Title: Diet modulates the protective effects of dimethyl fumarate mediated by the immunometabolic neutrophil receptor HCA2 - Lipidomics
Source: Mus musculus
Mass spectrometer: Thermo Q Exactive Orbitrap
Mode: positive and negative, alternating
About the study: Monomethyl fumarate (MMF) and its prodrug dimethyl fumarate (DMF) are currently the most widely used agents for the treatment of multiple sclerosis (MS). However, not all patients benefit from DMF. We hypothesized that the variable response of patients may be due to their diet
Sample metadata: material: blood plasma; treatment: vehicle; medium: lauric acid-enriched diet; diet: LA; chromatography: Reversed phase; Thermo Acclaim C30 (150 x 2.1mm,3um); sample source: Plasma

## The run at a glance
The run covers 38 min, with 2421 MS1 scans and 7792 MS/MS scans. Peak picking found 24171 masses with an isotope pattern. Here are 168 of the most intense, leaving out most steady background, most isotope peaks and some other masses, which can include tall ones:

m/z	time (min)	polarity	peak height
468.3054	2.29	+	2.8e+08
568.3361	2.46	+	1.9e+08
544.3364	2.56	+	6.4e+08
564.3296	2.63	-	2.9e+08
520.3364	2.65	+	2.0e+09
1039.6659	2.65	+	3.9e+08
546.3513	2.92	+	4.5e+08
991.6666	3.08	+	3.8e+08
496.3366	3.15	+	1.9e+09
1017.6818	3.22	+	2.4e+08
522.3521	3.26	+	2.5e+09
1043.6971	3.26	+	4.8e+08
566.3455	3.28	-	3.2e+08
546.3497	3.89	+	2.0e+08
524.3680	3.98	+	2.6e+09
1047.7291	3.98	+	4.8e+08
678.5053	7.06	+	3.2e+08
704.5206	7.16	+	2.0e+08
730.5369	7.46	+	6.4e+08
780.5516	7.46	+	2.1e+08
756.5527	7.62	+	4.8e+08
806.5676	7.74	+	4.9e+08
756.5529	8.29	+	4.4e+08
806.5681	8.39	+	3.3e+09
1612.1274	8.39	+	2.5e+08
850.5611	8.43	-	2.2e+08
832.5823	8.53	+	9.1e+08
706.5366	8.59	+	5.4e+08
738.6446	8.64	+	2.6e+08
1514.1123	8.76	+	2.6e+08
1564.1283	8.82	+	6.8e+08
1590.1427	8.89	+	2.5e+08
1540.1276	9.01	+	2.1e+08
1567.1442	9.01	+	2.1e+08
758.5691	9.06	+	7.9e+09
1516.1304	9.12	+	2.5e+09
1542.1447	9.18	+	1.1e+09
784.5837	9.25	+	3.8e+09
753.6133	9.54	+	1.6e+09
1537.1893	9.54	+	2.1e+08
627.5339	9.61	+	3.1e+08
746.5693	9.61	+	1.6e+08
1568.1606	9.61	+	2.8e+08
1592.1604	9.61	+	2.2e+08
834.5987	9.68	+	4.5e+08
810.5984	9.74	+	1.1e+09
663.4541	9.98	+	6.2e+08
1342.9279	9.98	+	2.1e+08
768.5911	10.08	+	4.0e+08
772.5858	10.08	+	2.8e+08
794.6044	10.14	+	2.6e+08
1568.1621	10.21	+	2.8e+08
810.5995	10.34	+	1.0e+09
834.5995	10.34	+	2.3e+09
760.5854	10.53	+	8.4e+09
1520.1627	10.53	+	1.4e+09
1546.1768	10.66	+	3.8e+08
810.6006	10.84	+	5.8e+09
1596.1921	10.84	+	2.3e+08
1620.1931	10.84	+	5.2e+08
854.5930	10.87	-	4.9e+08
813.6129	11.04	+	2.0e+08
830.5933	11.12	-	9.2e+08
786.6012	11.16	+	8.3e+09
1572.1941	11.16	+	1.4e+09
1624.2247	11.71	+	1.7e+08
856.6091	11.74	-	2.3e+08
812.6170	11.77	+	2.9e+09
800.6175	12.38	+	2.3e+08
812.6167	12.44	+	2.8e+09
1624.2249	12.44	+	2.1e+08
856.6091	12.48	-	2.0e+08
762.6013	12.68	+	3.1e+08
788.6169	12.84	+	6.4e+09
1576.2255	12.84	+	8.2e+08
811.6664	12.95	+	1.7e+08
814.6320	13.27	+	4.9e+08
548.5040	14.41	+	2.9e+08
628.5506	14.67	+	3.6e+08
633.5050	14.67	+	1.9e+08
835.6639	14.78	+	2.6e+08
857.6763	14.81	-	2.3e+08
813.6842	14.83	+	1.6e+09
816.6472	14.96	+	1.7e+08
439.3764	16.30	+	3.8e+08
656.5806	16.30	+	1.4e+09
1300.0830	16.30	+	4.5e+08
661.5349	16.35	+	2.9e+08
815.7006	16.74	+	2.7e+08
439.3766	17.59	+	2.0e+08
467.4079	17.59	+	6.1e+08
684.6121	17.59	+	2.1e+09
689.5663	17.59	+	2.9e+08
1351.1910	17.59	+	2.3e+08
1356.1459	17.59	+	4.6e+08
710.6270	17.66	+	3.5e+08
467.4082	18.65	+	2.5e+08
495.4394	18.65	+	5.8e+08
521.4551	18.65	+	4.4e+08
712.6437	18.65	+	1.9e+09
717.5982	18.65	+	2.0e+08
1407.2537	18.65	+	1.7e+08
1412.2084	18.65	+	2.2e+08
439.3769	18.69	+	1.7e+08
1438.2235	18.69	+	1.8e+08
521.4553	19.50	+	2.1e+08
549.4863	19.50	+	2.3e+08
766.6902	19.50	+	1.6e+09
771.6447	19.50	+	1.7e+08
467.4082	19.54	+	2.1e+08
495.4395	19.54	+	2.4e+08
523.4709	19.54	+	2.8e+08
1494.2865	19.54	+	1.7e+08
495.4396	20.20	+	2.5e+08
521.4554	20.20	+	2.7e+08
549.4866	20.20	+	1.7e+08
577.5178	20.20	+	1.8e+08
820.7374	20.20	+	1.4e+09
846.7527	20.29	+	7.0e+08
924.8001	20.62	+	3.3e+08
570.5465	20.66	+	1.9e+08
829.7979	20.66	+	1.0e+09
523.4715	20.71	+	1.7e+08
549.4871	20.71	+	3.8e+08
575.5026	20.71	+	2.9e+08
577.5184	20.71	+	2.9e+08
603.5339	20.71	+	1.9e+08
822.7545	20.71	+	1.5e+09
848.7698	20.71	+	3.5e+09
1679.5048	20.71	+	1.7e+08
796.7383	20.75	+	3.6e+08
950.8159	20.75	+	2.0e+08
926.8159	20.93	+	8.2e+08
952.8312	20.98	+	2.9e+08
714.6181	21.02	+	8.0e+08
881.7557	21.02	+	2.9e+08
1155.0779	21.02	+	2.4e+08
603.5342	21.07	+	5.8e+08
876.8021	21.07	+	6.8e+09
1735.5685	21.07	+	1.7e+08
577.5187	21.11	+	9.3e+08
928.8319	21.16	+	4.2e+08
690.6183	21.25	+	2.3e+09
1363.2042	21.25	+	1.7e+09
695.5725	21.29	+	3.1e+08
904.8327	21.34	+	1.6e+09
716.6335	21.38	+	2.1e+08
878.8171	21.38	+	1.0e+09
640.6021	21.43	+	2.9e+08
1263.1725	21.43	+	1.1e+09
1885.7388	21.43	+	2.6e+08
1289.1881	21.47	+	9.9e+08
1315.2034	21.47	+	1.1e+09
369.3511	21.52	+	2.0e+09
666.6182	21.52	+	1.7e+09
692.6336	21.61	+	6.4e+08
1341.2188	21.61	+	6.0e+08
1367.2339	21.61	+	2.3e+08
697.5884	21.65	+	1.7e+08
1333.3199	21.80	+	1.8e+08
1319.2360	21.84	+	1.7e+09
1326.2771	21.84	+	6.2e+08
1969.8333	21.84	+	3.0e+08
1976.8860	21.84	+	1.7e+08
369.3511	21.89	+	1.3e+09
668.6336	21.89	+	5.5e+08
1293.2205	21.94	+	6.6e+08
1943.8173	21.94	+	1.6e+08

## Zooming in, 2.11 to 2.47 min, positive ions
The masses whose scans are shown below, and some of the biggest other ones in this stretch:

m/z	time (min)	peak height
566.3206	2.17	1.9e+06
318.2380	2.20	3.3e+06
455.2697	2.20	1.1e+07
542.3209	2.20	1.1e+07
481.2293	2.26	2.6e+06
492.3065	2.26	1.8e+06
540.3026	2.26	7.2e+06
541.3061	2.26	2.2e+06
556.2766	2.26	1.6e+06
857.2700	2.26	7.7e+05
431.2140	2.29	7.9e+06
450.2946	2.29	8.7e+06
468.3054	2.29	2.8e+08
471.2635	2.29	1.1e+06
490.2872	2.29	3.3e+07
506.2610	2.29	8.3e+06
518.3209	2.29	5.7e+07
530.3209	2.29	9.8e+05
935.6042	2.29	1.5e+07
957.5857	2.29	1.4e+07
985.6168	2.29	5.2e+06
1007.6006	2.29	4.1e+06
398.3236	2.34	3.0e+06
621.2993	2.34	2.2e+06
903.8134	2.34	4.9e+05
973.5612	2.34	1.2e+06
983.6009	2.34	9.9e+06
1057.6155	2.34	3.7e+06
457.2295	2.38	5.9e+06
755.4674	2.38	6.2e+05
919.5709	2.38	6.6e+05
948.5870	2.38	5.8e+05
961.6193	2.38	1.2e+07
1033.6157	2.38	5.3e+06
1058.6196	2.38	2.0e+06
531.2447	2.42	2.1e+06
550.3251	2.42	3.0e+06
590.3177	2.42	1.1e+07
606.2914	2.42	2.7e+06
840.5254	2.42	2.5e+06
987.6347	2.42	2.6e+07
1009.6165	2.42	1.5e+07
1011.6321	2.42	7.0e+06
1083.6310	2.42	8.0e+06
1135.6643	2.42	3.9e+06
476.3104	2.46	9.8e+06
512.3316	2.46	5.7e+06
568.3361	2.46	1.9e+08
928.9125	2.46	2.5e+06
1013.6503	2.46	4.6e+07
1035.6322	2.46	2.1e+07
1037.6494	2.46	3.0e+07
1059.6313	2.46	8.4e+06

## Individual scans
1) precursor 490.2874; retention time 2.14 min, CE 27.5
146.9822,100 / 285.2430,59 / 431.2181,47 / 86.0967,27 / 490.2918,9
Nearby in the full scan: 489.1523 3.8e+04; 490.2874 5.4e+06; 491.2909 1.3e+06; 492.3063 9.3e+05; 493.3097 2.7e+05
Tentatively the lipid LPC 14:0 (C22H46NO7P, [M+Na]+).
Annotated peaks:
  490.2918 C22H46NNaO7P+ (precursor)
  431.2181 C19H37NaO7P+
  285.2430 C17H33O3+
  146.9822 C2H5NaO4P+
  86.0967 C5H12N+

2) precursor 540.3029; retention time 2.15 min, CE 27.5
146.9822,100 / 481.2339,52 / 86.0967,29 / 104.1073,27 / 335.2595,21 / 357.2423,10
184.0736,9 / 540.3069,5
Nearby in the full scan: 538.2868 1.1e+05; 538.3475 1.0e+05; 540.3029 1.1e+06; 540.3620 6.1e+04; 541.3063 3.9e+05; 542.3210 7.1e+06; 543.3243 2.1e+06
C26H48NNaO7P+; most likely C26H48NO7P as [M+Na]+. No structure assigned. A better scan would help confirm this.
Annotated peaks:
  540.3069 C26H48NNaO7P+ (precursor)
  481.2339 C23H39NaO7P+
  146.9822 C2H5NaO4P+
  104.1073 C5H14NO+
  86.0967 C5H12N+

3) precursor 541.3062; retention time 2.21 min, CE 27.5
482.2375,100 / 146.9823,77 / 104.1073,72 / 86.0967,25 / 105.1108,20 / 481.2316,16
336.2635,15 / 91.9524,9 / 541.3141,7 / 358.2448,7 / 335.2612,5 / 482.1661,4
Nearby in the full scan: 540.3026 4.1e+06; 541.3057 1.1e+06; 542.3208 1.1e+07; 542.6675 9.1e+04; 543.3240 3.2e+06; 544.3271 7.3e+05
Tentatively the lipid LPC 18:3 (C26H48NO7P, [M+Na]+). The selected precursor is its M+1 isotope peak.

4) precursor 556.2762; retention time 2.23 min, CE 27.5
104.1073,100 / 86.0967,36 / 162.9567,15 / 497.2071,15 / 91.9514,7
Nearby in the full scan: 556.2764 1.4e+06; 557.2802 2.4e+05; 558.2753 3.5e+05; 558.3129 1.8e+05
Elutes with scan 2, and the two masses fit one molecule, C26H48NO7P, as [M+Na]+ there and [M+K]+ here. Probably LPC 18:3, C26H48NO7P, as [M+K]+.
Annotated peaks:
  497.2071 C23H39KO7P+
  162.9567 C2H5KO4P+
  104.1073 C5H14NO+
  86.0967 C5H12N+

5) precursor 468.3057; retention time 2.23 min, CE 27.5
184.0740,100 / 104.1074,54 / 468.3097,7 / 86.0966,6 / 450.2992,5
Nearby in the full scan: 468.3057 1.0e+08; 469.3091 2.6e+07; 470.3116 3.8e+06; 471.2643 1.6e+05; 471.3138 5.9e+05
Elutes with scan 1, and together they fit one molecule, C22H46NO7P, as [M+Na]+ there and [M+H]+ here. lysophosphatidylcholine; LPC 14:0; C22H46NO7P; [M+H]+.
Annotated peaks:
  468.3097 C22H47NO7P+ (precursor)
  450.2992 C22H45NO6P+
  184.0740 C5H15NO4P+
  104.1074 C5H14NO+
  86.0966 C5H12N+

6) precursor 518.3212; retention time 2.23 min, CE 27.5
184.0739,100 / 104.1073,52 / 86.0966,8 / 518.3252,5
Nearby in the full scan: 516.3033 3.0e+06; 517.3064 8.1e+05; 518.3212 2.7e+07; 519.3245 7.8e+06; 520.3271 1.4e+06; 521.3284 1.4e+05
Elutes with scan 4, and the two masses fit one molecule, C26H48NO7P, as [M+K]+ there and [M+H]+ here. Level 3: LPC 18:3 | C26H48NO7P | [M+H]+. The chain is known only by its carbons and double bonds.
Annotated peaks:
  518.3252 C26H49NO7P+ (precursor)
  184.0739 C5H15NO4P+
  104.1073 C5H14NO+
  86.0966 C5H12N+

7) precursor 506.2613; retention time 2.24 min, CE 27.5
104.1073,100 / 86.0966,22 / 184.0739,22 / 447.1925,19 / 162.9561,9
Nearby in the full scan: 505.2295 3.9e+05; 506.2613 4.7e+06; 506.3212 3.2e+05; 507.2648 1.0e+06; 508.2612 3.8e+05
Elutes with scan 5, and together they fit one molecule, C22H46NO7P, as [M+H]+ there and [M+K]+ here. Tentatively the lipid LPC 14:0 (C22H46NO7P, [M+K]+). A better scan would help confirm this.
Annotated peaks:
  447.1925 C19H37KO7P+
  162.9561 C2H5KO4P+
  104.1073 C5H14NO+
  86.0966 C5H12N+

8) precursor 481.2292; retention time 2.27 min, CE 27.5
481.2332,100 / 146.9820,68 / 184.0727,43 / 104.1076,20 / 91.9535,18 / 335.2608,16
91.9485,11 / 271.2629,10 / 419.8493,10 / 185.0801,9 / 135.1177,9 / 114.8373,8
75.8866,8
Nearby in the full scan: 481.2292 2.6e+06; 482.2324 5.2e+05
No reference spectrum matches. No confident formula. Fragments with one fitting formula: 135.1177 C10H15+, 104.1076 C5H14NO+.

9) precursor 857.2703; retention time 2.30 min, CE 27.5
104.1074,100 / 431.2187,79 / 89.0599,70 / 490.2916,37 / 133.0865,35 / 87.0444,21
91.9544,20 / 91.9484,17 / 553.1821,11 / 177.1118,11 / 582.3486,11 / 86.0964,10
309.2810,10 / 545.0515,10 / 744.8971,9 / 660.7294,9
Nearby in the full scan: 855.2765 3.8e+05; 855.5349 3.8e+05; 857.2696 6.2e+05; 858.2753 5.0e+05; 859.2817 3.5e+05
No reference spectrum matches. No confident formula. Fragments with one fitting formula: 104.1074 C5H14NO+, 89.0599 C4H9O2+, 87.0444 C4H7O2+, 86.0964 C5H12N+.

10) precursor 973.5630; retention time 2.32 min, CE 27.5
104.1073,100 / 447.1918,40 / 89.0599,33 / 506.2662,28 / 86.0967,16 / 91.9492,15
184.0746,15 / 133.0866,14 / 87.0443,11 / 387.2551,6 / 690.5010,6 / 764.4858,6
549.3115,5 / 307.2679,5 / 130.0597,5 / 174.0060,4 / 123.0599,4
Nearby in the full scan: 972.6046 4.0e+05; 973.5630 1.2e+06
Appears at about the same time as scan 5, and the two masses fit one molecule, C22H46NO7P, as [M+H]+ there and [2M+K]+ here. So this ion is probably C44H92KN2O14P2+.
Annotated peaks:
  690.5010 C37H74NO6P2+
  133.0866 C6H13O3+
  104.1073 C5H14NO+
  89.0599 C4H9O2+
  87.0443 C4H7O2+
  86.0967 C5H12N+

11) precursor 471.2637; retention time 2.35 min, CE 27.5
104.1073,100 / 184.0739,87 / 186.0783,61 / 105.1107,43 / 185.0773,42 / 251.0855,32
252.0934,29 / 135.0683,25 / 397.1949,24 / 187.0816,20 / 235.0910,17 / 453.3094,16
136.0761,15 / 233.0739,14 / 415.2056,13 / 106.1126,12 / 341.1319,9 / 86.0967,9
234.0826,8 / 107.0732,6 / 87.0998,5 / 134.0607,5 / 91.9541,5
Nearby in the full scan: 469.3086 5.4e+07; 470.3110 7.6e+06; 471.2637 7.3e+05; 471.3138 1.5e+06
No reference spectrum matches. No confident formula. Fragments with one fitting formula: 104.1073 C5H14NO+, 86.0967 C5H12N+. The spectrum may be mixed.

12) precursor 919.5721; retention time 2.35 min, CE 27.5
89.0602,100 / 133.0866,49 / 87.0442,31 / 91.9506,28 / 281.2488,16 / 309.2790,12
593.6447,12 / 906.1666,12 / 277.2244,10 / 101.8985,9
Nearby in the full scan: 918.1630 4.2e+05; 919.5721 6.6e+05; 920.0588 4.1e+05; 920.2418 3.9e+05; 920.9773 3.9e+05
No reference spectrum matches. No confident formula. Fragments with one fitting formula: 89.0602 C4H9O2+, 87.0442 C4H7O2+.

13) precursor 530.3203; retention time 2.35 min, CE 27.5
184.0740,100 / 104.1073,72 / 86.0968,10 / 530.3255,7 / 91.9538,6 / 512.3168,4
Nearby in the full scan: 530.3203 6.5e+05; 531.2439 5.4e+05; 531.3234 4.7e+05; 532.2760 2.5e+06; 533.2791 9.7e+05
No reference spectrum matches. No confident formula. Fragments with one fitting formula: 104.1073 C5H14NO+, 86.0968 C5H12N+.

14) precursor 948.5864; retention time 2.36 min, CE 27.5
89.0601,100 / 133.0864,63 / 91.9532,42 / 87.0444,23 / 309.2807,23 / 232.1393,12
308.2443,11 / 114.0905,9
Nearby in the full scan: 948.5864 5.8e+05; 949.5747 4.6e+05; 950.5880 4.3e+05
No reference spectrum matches. No confident formula. Fragments with one fitting formula: 89.0601 C4H9O2+, 87.0444 C4H7O2+.

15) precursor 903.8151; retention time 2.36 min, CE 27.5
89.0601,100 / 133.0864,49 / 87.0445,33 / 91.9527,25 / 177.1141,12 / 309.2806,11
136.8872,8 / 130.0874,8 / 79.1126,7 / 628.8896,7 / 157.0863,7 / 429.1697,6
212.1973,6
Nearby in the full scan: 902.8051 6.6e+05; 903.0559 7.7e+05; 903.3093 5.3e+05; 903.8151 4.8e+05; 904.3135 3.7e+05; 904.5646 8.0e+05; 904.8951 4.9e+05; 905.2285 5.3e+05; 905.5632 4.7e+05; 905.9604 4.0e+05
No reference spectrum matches. No confident formula. Fragments with one fitting formula: 89.0601 C4H9O2+, 87.0445 C4H7O2+.

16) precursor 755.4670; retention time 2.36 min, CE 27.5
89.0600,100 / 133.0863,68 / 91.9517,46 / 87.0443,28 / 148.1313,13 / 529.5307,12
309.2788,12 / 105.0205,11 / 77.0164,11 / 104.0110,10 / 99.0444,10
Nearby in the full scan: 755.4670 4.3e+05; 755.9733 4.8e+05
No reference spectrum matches. No confident formula. Fragments with one fitting formula: 89.0600 C4H9O2+, 87.0443 C4H7O2+.

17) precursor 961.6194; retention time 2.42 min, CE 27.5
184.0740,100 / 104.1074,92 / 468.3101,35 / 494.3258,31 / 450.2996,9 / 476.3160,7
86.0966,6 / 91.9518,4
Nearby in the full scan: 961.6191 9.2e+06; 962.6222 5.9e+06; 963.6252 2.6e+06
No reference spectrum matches. No confident formula. Fragments with one fitting formula: 104.1074 C5H14NO+, 86.0966 C5H12N+.

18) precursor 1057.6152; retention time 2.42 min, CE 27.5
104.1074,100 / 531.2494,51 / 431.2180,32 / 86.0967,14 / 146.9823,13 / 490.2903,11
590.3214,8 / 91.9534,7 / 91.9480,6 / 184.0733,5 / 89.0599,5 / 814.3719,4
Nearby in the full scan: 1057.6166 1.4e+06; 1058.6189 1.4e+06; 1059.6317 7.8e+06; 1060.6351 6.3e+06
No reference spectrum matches. No confident formula. Fragments with one fitting formula: 104.1074 C5H14NO+, 86.0967 C5H12N+.

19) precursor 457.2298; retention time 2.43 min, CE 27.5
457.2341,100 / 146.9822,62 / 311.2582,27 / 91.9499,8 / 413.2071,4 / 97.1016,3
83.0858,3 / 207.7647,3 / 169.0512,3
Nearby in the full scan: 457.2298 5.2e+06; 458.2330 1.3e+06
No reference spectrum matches. No confident formula. Fragments with one fitting formula: 97.1016 C7H13+, 83.0858 C6H11+.

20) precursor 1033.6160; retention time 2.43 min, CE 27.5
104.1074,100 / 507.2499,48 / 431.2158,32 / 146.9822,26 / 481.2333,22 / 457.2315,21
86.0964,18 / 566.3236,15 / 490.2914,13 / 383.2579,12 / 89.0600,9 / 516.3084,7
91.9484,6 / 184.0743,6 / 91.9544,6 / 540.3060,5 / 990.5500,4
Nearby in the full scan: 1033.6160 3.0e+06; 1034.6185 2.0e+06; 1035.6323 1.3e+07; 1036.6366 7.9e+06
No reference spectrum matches. No confident formula. Fragments with one fitting formula: 104.1074 C5H14NO+, 89.0600 C4H9O2+, 86.0964 C5H12N+.

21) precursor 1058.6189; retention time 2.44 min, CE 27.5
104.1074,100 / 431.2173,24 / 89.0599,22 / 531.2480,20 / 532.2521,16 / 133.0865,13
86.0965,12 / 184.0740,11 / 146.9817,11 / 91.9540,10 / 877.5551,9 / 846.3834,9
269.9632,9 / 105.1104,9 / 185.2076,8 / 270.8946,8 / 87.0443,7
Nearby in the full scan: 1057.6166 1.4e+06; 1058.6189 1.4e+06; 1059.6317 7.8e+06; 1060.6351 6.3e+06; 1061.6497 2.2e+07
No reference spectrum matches. No confident formula. Fragments with one fitting formula: 104.1074 C5H14NO+, 89.0599 C4H9O2+, 87.0443 C4H7O2+, 86.0965 C5H12N+.

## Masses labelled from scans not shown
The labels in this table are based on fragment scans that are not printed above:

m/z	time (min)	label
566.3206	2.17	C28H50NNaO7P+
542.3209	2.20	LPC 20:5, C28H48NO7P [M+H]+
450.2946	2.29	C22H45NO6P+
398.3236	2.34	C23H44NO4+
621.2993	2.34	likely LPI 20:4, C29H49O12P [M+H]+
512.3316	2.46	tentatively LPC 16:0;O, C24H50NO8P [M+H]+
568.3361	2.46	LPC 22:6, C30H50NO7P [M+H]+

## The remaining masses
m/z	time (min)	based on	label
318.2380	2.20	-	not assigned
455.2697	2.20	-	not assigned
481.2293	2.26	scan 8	not assigned
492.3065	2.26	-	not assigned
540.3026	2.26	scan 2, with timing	probably [M+Na]+ of the molecule that gives 518.3209 (LPC 18:3)
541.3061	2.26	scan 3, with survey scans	probably an isotope peak of 540.3026
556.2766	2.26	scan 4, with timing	probably [M+K]+ of the molecule that gives 518.3209 (LPC 18:3)
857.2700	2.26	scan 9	not assigned
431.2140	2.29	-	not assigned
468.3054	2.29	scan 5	LPC 14:0, C22H46NO7P [M+H]+
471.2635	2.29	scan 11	not assigned
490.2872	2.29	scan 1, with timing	probably [M+Na]+ of the molecule that gives 468.3054 (LPC 14:0)
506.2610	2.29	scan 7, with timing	probably [M+K]+ of the molecule that gives 468.3054 (LPC 14:0)
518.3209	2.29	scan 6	LPC 18:3, C26H48NO7P [M+H]+
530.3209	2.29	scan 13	not assigned
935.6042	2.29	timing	probably [2M+H]+ of the molecule that gives 468.3054 (LPC 14:0)
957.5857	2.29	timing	probably [2M+Na]+ of the molecule that gives 468.3054 (LPC 14:0)
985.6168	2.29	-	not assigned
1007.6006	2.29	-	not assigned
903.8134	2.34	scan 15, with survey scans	probably an isotope peak of 903.3082
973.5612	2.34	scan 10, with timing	probably [2M+K]+ of the molecule that gives 468.3054 (LPC 14:0)
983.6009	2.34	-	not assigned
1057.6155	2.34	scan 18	not assigned
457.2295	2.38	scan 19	not assigned
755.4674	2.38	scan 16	not assigned
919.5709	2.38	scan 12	not assigned
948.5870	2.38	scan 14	not assigned
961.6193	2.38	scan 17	not assigned
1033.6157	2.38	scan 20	not assigned
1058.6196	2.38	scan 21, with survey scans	probably an isotope peak of 1057.6155
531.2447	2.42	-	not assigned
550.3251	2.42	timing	probably [M+H-H2O]+ of the molecule that gives 568.3361 (LPC 22:6)
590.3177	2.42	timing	probably [M+Na]+ of the molecule that gives 568.3361 (LPC 22:6)
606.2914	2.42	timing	probably [M+K]+ of the molecule that gives 568.3361 (LPC 22:6)
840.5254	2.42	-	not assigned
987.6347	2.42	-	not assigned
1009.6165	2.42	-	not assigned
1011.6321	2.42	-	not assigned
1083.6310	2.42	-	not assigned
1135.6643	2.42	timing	probably [2M+H]+ of the molecule that gives 568.3361 (LPC 22:6)
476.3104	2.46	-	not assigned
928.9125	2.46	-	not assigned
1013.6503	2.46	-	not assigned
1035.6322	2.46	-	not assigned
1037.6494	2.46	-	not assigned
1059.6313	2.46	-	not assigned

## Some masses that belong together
- At 2.29 min, 6 masses probably come from one molecule, LPC 14:0 (C22H46NO7P): 468.3054 [M+H]+, 490.2872 [M+Na]+, 506.2610 [M+K]+, 935.6042 [2M+H]+, 957.5857 [2M+Na]+ and 973.5612 [2M+K]+.
- At 2.29 min, 3 masses probably come from one molecule, LPC 18:3 (C26H48NO7P): 518.3209 [M+H]+, 540.3026 [M+Na]+ and 556.2766 [M+K]+.
- At 2.46 min, 5 masses probably come from one molecule, LPC 22:6 (C30H50NO7P): 568.3361 [M+H]+, 590.3177 [M+Na]+, 606.2914 [M+K]+, 550.3251 [M+H-H2O]+ and 1135.6643 [2M+H]+.